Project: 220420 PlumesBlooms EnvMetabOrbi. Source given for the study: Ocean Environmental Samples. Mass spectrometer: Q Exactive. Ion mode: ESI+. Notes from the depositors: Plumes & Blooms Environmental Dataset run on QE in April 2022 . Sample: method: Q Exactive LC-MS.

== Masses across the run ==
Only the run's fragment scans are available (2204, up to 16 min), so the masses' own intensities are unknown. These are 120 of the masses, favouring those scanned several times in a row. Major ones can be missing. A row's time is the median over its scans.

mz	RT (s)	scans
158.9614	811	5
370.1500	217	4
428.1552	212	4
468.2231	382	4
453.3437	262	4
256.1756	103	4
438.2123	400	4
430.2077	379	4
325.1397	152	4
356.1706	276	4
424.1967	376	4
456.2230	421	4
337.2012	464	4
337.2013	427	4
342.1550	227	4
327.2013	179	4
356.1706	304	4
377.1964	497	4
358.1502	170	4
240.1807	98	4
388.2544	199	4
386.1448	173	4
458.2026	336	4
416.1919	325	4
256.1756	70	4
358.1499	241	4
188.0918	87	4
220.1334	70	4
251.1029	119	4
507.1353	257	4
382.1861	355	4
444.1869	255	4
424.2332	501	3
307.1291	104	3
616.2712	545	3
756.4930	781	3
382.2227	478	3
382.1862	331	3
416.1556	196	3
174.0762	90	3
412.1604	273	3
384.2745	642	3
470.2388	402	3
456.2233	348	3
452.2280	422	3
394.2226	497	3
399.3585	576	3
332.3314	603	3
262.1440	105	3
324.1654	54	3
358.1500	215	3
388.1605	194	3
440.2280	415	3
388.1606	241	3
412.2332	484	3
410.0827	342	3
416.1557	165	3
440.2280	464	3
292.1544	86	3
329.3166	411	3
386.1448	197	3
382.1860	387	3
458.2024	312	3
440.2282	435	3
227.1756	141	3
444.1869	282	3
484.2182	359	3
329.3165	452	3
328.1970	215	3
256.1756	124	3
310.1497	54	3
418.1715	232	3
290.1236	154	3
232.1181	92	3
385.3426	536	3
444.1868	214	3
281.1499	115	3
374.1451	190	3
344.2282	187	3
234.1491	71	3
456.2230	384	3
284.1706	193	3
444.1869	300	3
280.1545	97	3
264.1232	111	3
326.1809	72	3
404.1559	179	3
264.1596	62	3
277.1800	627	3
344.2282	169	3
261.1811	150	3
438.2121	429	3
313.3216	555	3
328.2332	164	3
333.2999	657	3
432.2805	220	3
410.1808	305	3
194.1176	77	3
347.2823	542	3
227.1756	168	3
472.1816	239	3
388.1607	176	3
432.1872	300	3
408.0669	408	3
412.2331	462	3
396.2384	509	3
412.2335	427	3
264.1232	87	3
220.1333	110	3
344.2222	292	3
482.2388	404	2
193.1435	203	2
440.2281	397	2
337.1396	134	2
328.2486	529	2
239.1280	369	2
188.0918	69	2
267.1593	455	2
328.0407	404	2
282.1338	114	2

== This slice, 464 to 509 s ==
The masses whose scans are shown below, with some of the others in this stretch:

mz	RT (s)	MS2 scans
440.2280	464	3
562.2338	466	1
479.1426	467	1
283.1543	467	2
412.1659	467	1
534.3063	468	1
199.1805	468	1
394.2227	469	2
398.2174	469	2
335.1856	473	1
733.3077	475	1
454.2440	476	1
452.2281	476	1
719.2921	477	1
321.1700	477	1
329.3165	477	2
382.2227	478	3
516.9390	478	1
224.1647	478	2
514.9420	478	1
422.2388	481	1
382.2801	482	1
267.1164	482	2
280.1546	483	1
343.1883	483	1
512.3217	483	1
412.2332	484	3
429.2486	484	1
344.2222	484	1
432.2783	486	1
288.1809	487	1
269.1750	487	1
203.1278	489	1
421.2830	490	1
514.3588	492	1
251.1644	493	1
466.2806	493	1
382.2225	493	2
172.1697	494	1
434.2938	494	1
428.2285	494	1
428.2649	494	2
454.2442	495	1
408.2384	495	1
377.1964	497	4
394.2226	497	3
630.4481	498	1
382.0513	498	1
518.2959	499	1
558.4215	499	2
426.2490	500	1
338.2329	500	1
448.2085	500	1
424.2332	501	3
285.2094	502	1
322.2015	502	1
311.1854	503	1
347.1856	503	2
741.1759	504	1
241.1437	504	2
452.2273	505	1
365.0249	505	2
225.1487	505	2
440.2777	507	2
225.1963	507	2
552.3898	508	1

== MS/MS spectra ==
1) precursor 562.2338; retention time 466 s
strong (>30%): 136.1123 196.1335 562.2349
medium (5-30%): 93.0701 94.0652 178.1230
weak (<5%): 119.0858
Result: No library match. Formula candidates: C21H40NO16+ 0.82; C34H32N3O5+ 0.15. If C21H40NO16+: assigned ions: 196.1335 C11H18NO2+, 178.1230 C11H16NO+, 136.1123 C9H14N+, 119.0858 C9H11+, 94.0652 C6H8N+, 93.0701 C7H9+.

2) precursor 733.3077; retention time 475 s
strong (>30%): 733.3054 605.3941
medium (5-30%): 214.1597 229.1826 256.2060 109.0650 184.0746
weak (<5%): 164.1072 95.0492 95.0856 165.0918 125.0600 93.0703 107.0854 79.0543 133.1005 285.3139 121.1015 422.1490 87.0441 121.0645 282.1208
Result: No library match. No confident formula. Small ions: 164.1072 C10H14NO+, 125.0600 C7H9O2+, 121.1015 C9H13+, 121.0645 C8H9O+, 109.0650 C7H9O+, 107.0854 C8H11+, 95.0856 C7H11+, 95.0492 C6H7O+, 93.0703 C7H9+, 87.0441 C4H7O2+, 79.0543 C6H7+.

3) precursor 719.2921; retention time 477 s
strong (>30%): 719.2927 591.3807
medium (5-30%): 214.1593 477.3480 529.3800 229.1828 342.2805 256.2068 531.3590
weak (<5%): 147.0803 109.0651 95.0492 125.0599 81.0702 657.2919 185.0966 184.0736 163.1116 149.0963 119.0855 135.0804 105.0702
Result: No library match. No confident formula. Small ions: 163.1116 C11H15O+, 149.0963 C10H13O+, 135.0804 C9H11O+, 125.0599 C7H9O2+, 119.0855 C9H11+, 109.0651 C7H9O+, 105.0702 C8H9+, 95.0492 C6H7O+, 81.0702 C6H9+.

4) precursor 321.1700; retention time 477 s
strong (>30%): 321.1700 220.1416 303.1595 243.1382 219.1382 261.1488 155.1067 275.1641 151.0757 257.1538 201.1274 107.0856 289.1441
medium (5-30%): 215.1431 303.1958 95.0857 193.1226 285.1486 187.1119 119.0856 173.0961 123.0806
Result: Likely formula C18H24O5 ([M+H]+, ion C18H25O5+). (p = 0.83).
Peaks: 95.0857: C7H11+; 107.0856: C8H11+; 119.0856: C9H11+; 123.0806: C8H11O+ loss of C10H14O4; 151.0757: C9H11O2+ loss of C9H14O3; 155.1067: C9H15O2+ loss of C9H10O3; 173.0961: C12H13O+ loss of C6H12O4; 187.1119: C13H15O+ loss of C5H10O4; 193.1226: C12H17O2+ loss of C6H8O3; 201.1274: C14H17O+ loss of C4H8O4; 215.1431: C15H19O+ loss of C3H6O4; 219.1382: C14H19O2+ loss of C4H6O3; 243.1382: C16H19O2+ loss of C2H6O3; 257.1538: C17H21O2+ loss of CH2O2 + H2O; 261.1488: C16H21O3+ loss of C2H4O2; 275.1641: C17H23O3+ loss of CH2O2; 285.1486: C18H21O3+ loss of 2 H2O; 289.1441: C17H21O4+ loss of CH4O; 303.1595: C18H23O4+ loss of H2O; 321.1700: C18H25O5+ (precursor)

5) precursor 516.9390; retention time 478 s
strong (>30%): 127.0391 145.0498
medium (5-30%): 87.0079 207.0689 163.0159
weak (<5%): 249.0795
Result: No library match. No confident formula. Small ions: 145.0498 C6H9O4+, 127.0391 C6H7O3+, 87.0079 C3H3O3+.

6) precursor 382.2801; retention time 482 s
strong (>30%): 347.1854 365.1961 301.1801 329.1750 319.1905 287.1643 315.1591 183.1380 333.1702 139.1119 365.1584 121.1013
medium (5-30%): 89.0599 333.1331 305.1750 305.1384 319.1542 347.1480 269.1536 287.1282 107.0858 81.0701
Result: Ion formula probably C18H40NO7+. The call may need more than this one scan. Some main peaks are unassigned, so the spectrum may be mixed.

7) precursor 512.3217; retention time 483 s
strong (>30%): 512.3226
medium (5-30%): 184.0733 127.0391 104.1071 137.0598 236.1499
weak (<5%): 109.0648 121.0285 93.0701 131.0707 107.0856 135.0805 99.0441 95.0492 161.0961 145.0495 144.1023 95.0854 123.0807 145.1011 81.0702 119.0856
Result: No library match. No confident formula. Small ions: 145.1011 C11H13+, 145.0495 C6H9O4+, 144.1023 C7H14NO2+, 137.0598 C8H9O2+, 135.0805 C9H11O+, 131.0707 C6H11O3+, 127.0391 C6H7O3+, 123.0807 C8H11O+, 119.0856 C9H11+, 109.0648 C7H9O+, 107.0856 C8H11+, 104.1071 C5H14NO+, 99.0441 C5H7O2+, 95.0854 C7H11+, 95.0492 C6H7O+, 93.0701 C7H9+, 81.0702 C6H9+. Possible markers: 104.1071 (choline).

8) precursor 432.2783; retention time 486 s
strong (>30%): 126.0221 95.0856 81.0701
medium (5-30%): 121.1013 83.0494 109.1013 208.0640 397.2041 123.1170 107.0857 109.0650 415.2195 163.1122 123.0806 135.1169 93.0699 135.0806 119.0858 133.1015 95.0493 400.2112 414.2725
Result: Ion formula probably C22H42NO5S+. (p = 0.53).
Peaks: 81.0701: C6H9+; 83.0494: C5H7O+; 93.0699: C7H9+; 95.0493: C6H7O+; 95.0856: C7H11+; 107.0857: C8H11+; 109.0650: C7H9O+; 109.1013: C8H13+; 119.0858: C9H11+; 121.1013: C9H13+; 123.0806: C8H11O+; 123.1170: C9H15+; 126.0221: C2H8NO3S+; 133.1015: C10H13+; 135.0806: C9H11O+; 135.1169: C10H15+; 163.1122: C11H15O+; 208.0640: C7H14NO4S+

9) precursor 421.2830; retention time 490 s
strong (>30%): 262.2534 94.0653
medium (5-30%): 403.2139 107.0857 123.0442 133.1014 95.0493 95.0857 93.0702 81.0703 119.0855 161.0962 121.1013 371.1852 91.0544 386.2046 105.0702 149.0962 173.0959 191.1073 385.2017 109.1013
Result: Likely formula C20H41N2O5P ([M+H]+, ion C20H42N2O5P+). (p = 0.90). Likely class: Organic phosphoric acids and derivatives. A better scan would help confirm this.
Peaks: 81.0703: C6H9+; 91.0544: C7H7+; 93.0702: C7H9+; 94.0653: C6H8N+; 95.0493: C6H7O+; 95.0857: C7H11+; 105.0702: C8H9+; 107.0857: C8H11+; 109.1013: C8H13+; 119.0855: C9H11+; 121.1013: C9H13+; 123.0442: C7H7O2+; 133.1014: C10H13+; 149.0962: C10H13O+; 161.0962: C11H13O+; 173.0959: C12H13O+; 191.1073: C12H15O2+; 262.2534: C18H32N+
Ranked candidates for C20H41N2O5P [M+H]+: CCCCCCCCCC=CCCC=CC(O)C(N)COP(=O)(O)OCCN (in silico), p=0.13; none of these, p=0.87

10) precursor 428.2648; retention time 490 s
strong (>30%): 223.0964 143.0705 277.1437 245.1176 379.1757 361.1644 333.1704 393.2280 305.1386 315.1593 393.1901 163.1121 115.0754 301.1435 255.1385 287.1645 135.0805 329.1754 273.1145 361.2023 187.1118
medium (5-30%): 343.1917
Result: Ion formula probably C22H38NO7+. (p = 0.75).
Peaks: 115.0754: C6H11O2+; 135.0805: C9H11O+; 143.0705: C7H11O3+; 163.1121: C11H15O+; 187.1118: C13H15O+; 223.0964: C12H15O4+; 315.1593: C19H23O4+; 329.1754: C20H25O4+; 333.1704: C19H25O5+; 343.1917: C21H27O4+; 361.2023: C21H29O5+; 393.2280: C22H33O6+ loss of H2O + NH3

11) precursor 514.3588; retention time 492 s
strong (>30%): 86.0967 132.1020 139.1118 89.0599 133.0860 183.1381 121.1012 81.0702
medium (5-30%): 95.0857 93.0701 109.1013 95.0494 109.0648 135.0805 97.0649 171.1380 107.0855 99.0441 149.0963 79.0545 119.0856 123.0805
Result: Ion formula probably C24H52NO10+. The call may need more than this one scan. (p = 0.60).
Peaks: 79.0545: C6H7+; 81.0702: C6H9+; 89.0599: C4H9O2+; 93.0701: C7H9+; 95.0494: C6H7O+; 95.0857: C7H11+; 97.0649: C6H9O+; 99.0441: C5H7O2+; 107.0855: C8H11+; 109.0648: C7H9O+; 109.1013: C8H13+; 119.0856: C9H11+; 121.1012: C9H13+; 123.0805: C8H11O+; 133.0860: C6H13O3+; 135.0805: C9H11O+; 139.1118: C9H15O+; 149.0963: C10H13O+; 171.1380: C10H19O2+; 183.1381: C11H19O2+

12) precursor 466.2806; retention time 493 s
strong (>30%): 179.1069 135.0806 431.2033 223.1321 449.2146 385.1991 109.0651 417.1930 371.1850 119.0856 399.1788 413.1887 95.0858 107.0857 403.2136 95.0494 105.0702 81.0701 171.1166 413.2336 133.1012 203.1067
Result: Likely formula C25H36O7 ([M+NH4]+, ion C25H40NO7+). (p = 0.82).
Peaks: 81.0701: C6H9+; 95.0494: C6H7O+; 95.0858: C7H11+; 105.0702: C8H9+; 107.0857: C8H11+; 109.0651: C7H9O+; 119.0856: C9H11+; 133.1012: C10H13+; 135.0806: C9H11O+; 171.1166: C13H15+; 179.1069: C11H15O2+; 203.1067: C13H15O2+; 223.1321: C13H19O3+; 371.1850: C22H27O5+; 413.2336: C25H33O5+ loss of 2 H2O + NH3

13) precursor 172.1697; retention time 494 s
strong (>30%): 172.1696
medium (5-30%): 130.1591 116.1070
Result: Likely formula C10H21NO ([M+H]+, ion C10H22NO+). (p = 0.99). Likely class: Carboxylic acids and derivatives.
Peaks: 116.1070: C6H14NO+ loss of C4H8; 130.1591: C8H20N+ loss of C2H2O; 172.1696: C10H22NO+ (precursor)
Ranked candidates for C10H21NO [M+H]+: N,N-Dibutylacetamide, CCCCN(CCCC)C(C)=O, p=0.39; none of these, p=0.61

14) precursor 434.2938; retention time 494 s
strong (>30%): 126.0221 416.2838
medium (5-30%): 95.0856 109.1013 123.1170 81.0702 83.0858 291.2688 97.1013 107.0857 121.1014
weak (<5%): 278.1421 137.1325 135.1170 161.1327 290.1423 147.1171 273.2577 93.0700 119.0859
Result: A weak lead: FA 20:1;O amide of taurine, C22H43NO5S, [M+H]+. (p = 0.78).
Peaks: 81.0702: C6H9+; 83.0858: C6H11+; 93.0700: C7H9+; 95.0856: C7H11+; 97.1013: C7H13+; 107.0857: C8H11+; 109.1013: C8H13+; 119.0859: C9H11+; 121.1014: C9H13+; 123.1170: C9H15+; 126.0221: C2H8NO3S+; 135.1170: C10H15+; 137.1325: C10H17+; 147.1171: C11H15+; 161.1327: C12H17+; 273.2577: C20H33+; 278.1421: C12H24NO4S+ loss of C10H20O; 290.1423: C13H24NO4S+ loss of C9H20O; 291.2688: C20H35O+; 416.2838: C22H42NO4S+ loss of H2O

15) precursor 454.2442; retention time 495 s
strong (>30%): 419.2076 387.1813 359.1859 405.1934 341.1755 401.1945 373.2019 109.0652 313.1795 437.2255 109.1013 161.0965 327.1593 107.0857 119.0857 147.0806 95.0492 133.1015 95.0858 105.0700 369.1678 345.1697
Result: Likely formula C23H32O8 ([M+NH4]+, ion C23H36NO8+). (p = 0.95). Likely class: Prenol lipids.
Peaks: 95.0492: C6H7O+; 95.0858: C7H11+; 105.0700: C8H9+; 107.0857: C8H11+; 109.0652: C7H9O+; 109.1013: C8H13+; 119.0857: C9H11+; 133.1015: C10H13+; 147.0806: C10H11O+; 161.0965: C11H13O+; 313.1795: C20H25O3+; 327.1593: C20H23O4+; 341.1755: C21H25O4+; 345.1697: C20H25O5+; 359.1859: C21H27O5+; 373.2019: C22H29O5+; 387.1813: C22H27O6+; 419.2076: C23H31O7+ loss of H2O + NH3

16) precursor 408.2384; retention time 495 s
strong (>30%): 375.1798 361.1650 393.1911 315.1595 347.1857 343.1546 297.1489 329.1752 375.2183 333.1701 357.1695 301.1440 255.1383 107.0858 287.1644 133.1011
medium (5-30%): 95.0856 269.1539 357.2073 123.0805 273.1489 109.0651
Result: Ion formula probably C22H34NO6+. (p = 0.67).
Peaks: 95.0856: C7H11+; 107.0858: C8H11+; 109.0651: C7H9O+; 123.0805: C8H11O+; 133.1011: C10H13+; 273.1489: C17H21O3+ loss of C5H13NO3; 287.1644: C18H23O3+ loss of C4H11NO3; 297.1489: C19H21O3+; 315.1595: C19H23O4+; 329.1752: C20H25O4+; 333.1701: C19H25O5+ loss of C3H9NO; 347.1857: C20H27O5+ loss of C2H7NO

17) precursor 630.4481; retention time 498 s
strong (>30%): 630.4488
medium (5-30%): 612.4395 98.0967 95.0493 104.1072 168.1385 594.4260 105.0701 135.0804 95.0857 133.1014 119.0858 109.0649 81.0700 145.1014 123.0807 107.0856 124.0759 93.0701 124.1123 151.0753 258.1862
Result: Likely formula C36H59N3O6 ([M+H]+, ion C36H60N3O6+). (p = 0.71).
Peaks: 81.0700: C6H9+; 93.0701: C7H9+; 95.0493: C6H7O+; 95.0857: C7H11+; 98.0967: C6H12N+; 104.1072: C5H14NO+; 105.0701: C8H9+; 107.0856: C8H11+; 109.0649: C7H9O+; 119.0858: C9H11+; 123.0807: C8H11O+; 124.0759: C7H10NO+; 124.1123: C8H14N+; 133.1014: C10H13+; 135.0804: C9H11O+; 145.1014: C11H13+; 151.0753: C9H11O2+; 168.1385: C10H18NO+; 258.1862: C17H24NO+; 594.4260: C36H56N3O4+ loss of 2 H2O; 612.4395: C36H58N3O5+ loss of H2O; 630.4488: C36H60N3O6+ (precursor)

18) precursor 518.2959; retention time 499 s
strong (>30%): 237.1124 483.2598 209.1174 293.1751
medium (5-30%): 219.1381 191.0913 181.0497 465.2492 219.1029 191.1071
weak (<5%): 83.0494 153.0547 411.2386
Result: Likely formula C25H40O10 ([M+NH4]+, ion C25H44NO10+). (p = 0.90).
Peaks: 83.0494: C5H7O+; 153.0547: C8H9O3+; 181.0497: C9H9O4+; 191.0913: C8H15O5+; 191.1071: C12H15O2+; 209.1174: C12H17O3+; 219.1381: C14H19O2+; 237.1124: C13H17O4+; 293.1751: C17H25O4+; 411.2386: C22H35O7+ loss of C3H9NO3; 465.2492: C25H37O8+ loss of 2 H2O + NH3; 483.2598: C25H39O9+ loss of H2O + NH3

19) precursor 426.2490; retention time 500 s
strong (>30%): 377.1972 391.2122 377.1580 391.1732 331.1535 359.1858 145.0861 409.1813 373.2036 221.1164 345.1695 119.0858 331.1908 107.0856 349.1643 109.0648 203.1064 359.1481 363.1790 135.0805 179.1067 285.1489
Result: Likely formula C22H32O7 ([M+NH4]+, ion C22H36NO7+). (p = 0.97).
Peaks: 107.0856: C8H11+; 109.0648: C7H9O+; 119.0858: C9H11+; 135.0805: C9H11O+; 145.0861: C7H13O3+; 179.1067: C11H15O2+; 203.1064: C13H15O2+; 221.1164: C13H17O3+; 331.1535: C19H23O5+; 331.1908: C20H27O4+; 345.1695: C20H25O5+; 349.1643: C19H25O6+; 359.1858: C21H27O5+; 377.1972: C21H29O6+; 391.2122: C22H31O6+ loss of H2O + NH3

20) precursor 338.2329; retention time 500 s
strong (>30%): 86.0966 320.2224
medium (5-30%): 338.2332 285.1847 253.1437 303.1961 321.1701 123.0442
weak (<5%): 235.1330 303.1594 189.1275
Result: Likely formula C19H31NO4 ([M+H]+, ion C19H32NO4+). (p = 0.83).
Peaks: 86.0966: C5H12N+; 123.0442: C7H7O2+; 189.1275: C13H17O+ loss of C6H15NO3; 235.1330: C14H19O3+ loss of C5H13NO; 253.1437: C14H21O4+ loss of C5H11N; 285.1847: C19H25O2+ loss of 2 H2O + NH3; 303.1961: C19H27O3+ loss of H2O + NH3; 320.2224: C19H30NO3+ loss of H2O; 338.2332: C19H32NO4+ (precursor)

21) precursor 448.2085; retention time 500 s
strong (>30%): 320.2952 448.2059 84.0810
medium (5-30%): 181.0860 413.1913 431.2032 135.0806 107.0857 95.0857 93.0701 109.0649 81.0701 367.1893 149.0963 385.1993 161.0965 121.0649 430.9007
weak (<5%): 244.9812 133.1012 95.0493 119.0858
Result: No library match. No confident formula. Small ions: 149.0963 C10H13O+, 135.0806 C9H11O+, 121.0649 C8H9O+, 109.0649 C7H9O+, 107.0857 C8H11+, 95.0857 C7H11+, 93.0701 C7H9+, 84.0810 C5H10N+, 81.0701 C6H9+. Possible markers: 84.0810 (lysine or pipecolate immonium).

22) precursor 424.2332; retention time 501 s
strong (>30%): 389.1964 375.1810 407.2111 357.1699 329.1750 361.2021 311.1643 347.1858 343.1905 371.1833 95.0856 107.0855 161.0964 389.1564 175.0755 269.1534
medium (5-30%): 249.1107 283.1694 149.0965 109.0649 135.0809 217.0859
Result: Likely formula C22H30O7 ([M+NH4]+, ion C22H34NO7+). (p = 0.97).
Peaks: 95.0856: C7H11+; 107.0855: C8H11+; 109.0649: C7H9O+; 135.0809: C9H11O+; 149.0965: C10H13O+; 161.0964: C11H13O+; 175.0755: C11H11O2+; 217.0859: C13H13O3+; 283.1694: C19H23O2+; 311.1643: C20H23O3+; 329.1750: C20H25O4+; 343.1905: C21H27O4+; 347.1858: C20H27O5+ loss of C2H7NO2; 357.1699: C21H25O5+; 361.2021: C21H29O5+ loss of CH5NO2; 375.1810: C21H27O6+; 389.1964: C22H29O6+ loss of H2O + NH3

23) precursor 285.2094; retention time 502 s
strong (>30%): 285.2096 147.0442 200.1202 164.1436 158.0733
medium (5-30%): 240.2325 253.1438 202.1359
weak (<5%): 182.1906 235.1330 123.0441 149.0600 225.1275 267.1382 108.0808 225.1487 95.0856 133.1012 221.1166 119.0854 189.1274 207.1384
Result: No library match. No confident formula. Small ions: 164.1436 C11H18N+, 108.0808 C7H10N+, 95.0856 C7H11+.

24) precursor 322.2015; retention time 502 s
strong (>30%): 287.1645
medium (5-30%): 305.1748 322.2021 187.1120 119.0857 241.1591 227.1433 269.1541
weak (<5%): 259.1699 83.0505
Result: Level 3: related to the [M+NH4]+ ion of Psilostachyin B, C=C1C(=O)OC2C1CCC(C)=C1CCC(=O)OC12C, with +C3H6 (+42.0470 Da). Formula C18H24O4, [M+NH4]+. The link is tentative.
Peaks: 119.0857: C9H11+; 187.1120: C13H15O+ loss of C5H13NO3; 227.1433: C16H19O+; 241.1591: C17H21O+; 259.1699: C17H23O2+ loss of CH5NO2; 269.1541: C18H21O2+ loss of 2 H2O + NH3; 287.1645: C18H23O3+ loss of H2O + NH3; 305.1748: C18H25O4+ loss of NH3; 322.2021: C18H28NO4+ (precursor)

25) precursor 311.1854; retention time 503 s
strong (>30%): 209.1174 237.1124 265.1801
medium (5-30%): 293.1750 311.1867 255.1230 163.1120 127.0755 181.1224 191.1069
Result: The ion is C17H27O5+. (p = 0.94).
Peaks: 127.0755: C7H11O2+ loss of C10H16O3; 163.1120: C11H15O+ loss of C6H12O4; 181.1224: C11H17O2+ loss of C6H10O3; 191.1069: C12H15O2+ loss of C5H12O3; 209.1174: C12H17O3+ loss of C5H10O2; 237.1124: C13H17O4+ loss of C4H10O; 255.1230: C13H19O5+ loss of C4H8; 265.1801: C16H25O3+ loss of CH2O2; 293.1750: C17H25O4+ loss of H2O; 311.1867: C17H27O5+ (precursor)

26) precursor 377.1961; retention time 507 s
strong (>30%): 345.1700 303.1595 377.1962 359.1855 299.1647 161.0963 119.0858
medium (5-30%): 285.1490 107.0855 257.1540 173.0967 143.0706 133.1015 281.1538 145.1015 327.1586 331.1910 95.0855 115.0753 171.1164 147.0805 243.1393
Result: The ion is C21H29O6+. (p = 1.00).
Peaks: 95.0855: C7H11+; 107.0855: C8H11+; 115.0753: C6H11O2+; 119.0858: C9H11+; 133.1015: C10H13+; 143.0706: C7H11O3+; 145.1015: C11H13+; 147.0805: C10H11O+; 161.0963: C11H13O+; 171.1164: C13H15+; 173.0967: C12H13O+; 257.1540: C17H21O2+ loss of C4H8O4; 281.1538: C19H21O2+; 285.1490: C18H21O3+ loss of C3H8O3; 299.1647: C19H23O3+ loss of C2H6O3; 303.1595: C18H23O4+ loss of C3H6O2; 327.1586: C20H23O4+; 331.1910: C20H27O4+ loss of CH2O2; 345.1700: C20H25O5+ loss of CH4O; 359.1855: C21H27O5+ loss of H2O; 377.1962: C21H29O6+ (precursor)

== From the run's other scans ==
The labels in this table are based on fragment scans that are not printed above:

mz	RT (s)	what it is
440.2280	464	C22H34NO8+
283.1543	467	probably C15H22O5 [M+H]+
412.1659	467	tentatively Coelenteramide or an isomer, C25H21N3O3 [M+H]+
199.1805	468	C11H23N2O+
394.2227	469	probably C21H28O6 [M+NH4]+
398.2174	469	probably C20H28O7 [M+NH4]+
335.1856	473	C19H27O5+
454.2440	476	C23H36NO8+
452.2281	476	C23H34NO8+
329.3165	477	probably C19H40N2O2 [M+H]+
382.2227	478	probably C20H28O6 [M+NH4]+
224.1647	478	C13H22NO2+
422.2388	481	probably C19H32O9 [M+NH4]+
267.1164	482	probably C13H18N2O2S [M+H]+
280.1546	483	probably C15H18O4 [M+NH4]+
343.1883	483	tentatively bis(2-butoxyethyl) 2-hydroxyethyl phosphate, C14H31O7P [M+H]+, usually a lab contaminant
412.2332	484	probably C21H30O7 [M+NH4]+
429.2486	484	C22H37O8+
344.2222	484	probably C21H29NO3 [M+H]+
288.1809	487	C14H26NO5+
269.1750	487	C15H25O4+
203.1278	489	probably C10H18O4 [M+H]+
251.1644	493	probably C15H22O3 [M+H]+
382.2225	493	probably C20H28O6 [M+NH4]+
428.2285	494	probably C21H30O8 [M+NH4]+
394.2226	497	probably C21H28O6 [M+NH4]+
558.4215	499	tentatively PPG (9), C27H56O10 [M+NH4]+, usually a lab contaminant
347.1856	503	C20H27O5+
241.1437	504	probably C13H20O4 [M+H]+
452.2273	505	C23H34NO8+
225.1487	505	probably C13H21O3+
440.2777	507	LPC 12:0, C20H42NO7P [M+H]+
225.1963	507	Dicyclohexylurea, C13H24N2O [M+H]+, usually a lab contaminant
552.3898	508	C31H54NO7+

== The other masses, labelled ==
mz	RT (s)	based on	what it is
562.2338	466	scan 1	unassigned
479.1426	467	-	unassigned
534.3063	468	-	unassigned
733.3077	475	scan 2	unassigned
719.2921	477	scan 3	unassigned
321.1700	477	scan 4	probably C18H24O5 [M+H]+
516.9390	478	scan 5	unassigned
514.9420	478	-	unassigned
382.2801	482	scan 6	tentatively C18H40NO7+ (the spectrum may be mixed)
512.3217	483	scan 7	unassigned
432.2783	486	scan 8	tentatively C22H42NO5S+
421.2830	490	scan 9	probably C20H41N2O5P [M+H]+
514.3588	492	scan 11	tentatively C24H52NO10+
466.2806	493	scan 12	probably C25H36O7 [M+NH4]+
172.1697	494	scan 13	probably C10H21NO [M+H]+
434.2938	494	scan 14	tentatively FA 20:1;O amide of taurine, C22H43NO5S [M+H]+
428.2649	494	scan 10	tentatively C22H38NO7+
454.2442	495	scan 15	probably C23H32O8 [M+NH4]+
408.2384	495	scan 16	tentatively C22H34NO6+
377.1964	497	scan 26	C21H29O6+
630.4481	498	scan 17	probably C36H59N3O6 [M+H]+
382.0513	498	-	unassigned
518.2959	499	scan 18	probably C25H40O10 [M+NH4]+
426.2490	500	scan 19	probably C22H32O7 [M+NH4]+
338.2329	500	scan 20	probably C19H31NO4 [M+H]+
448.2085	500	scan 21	unassigned
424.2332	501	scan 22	probably C22H30O7 [M+NH4]+
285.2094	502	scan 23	unassigned
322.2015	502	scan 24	probably C18H24O4 [M+NH4]+
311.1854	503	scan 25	C17H27O5+
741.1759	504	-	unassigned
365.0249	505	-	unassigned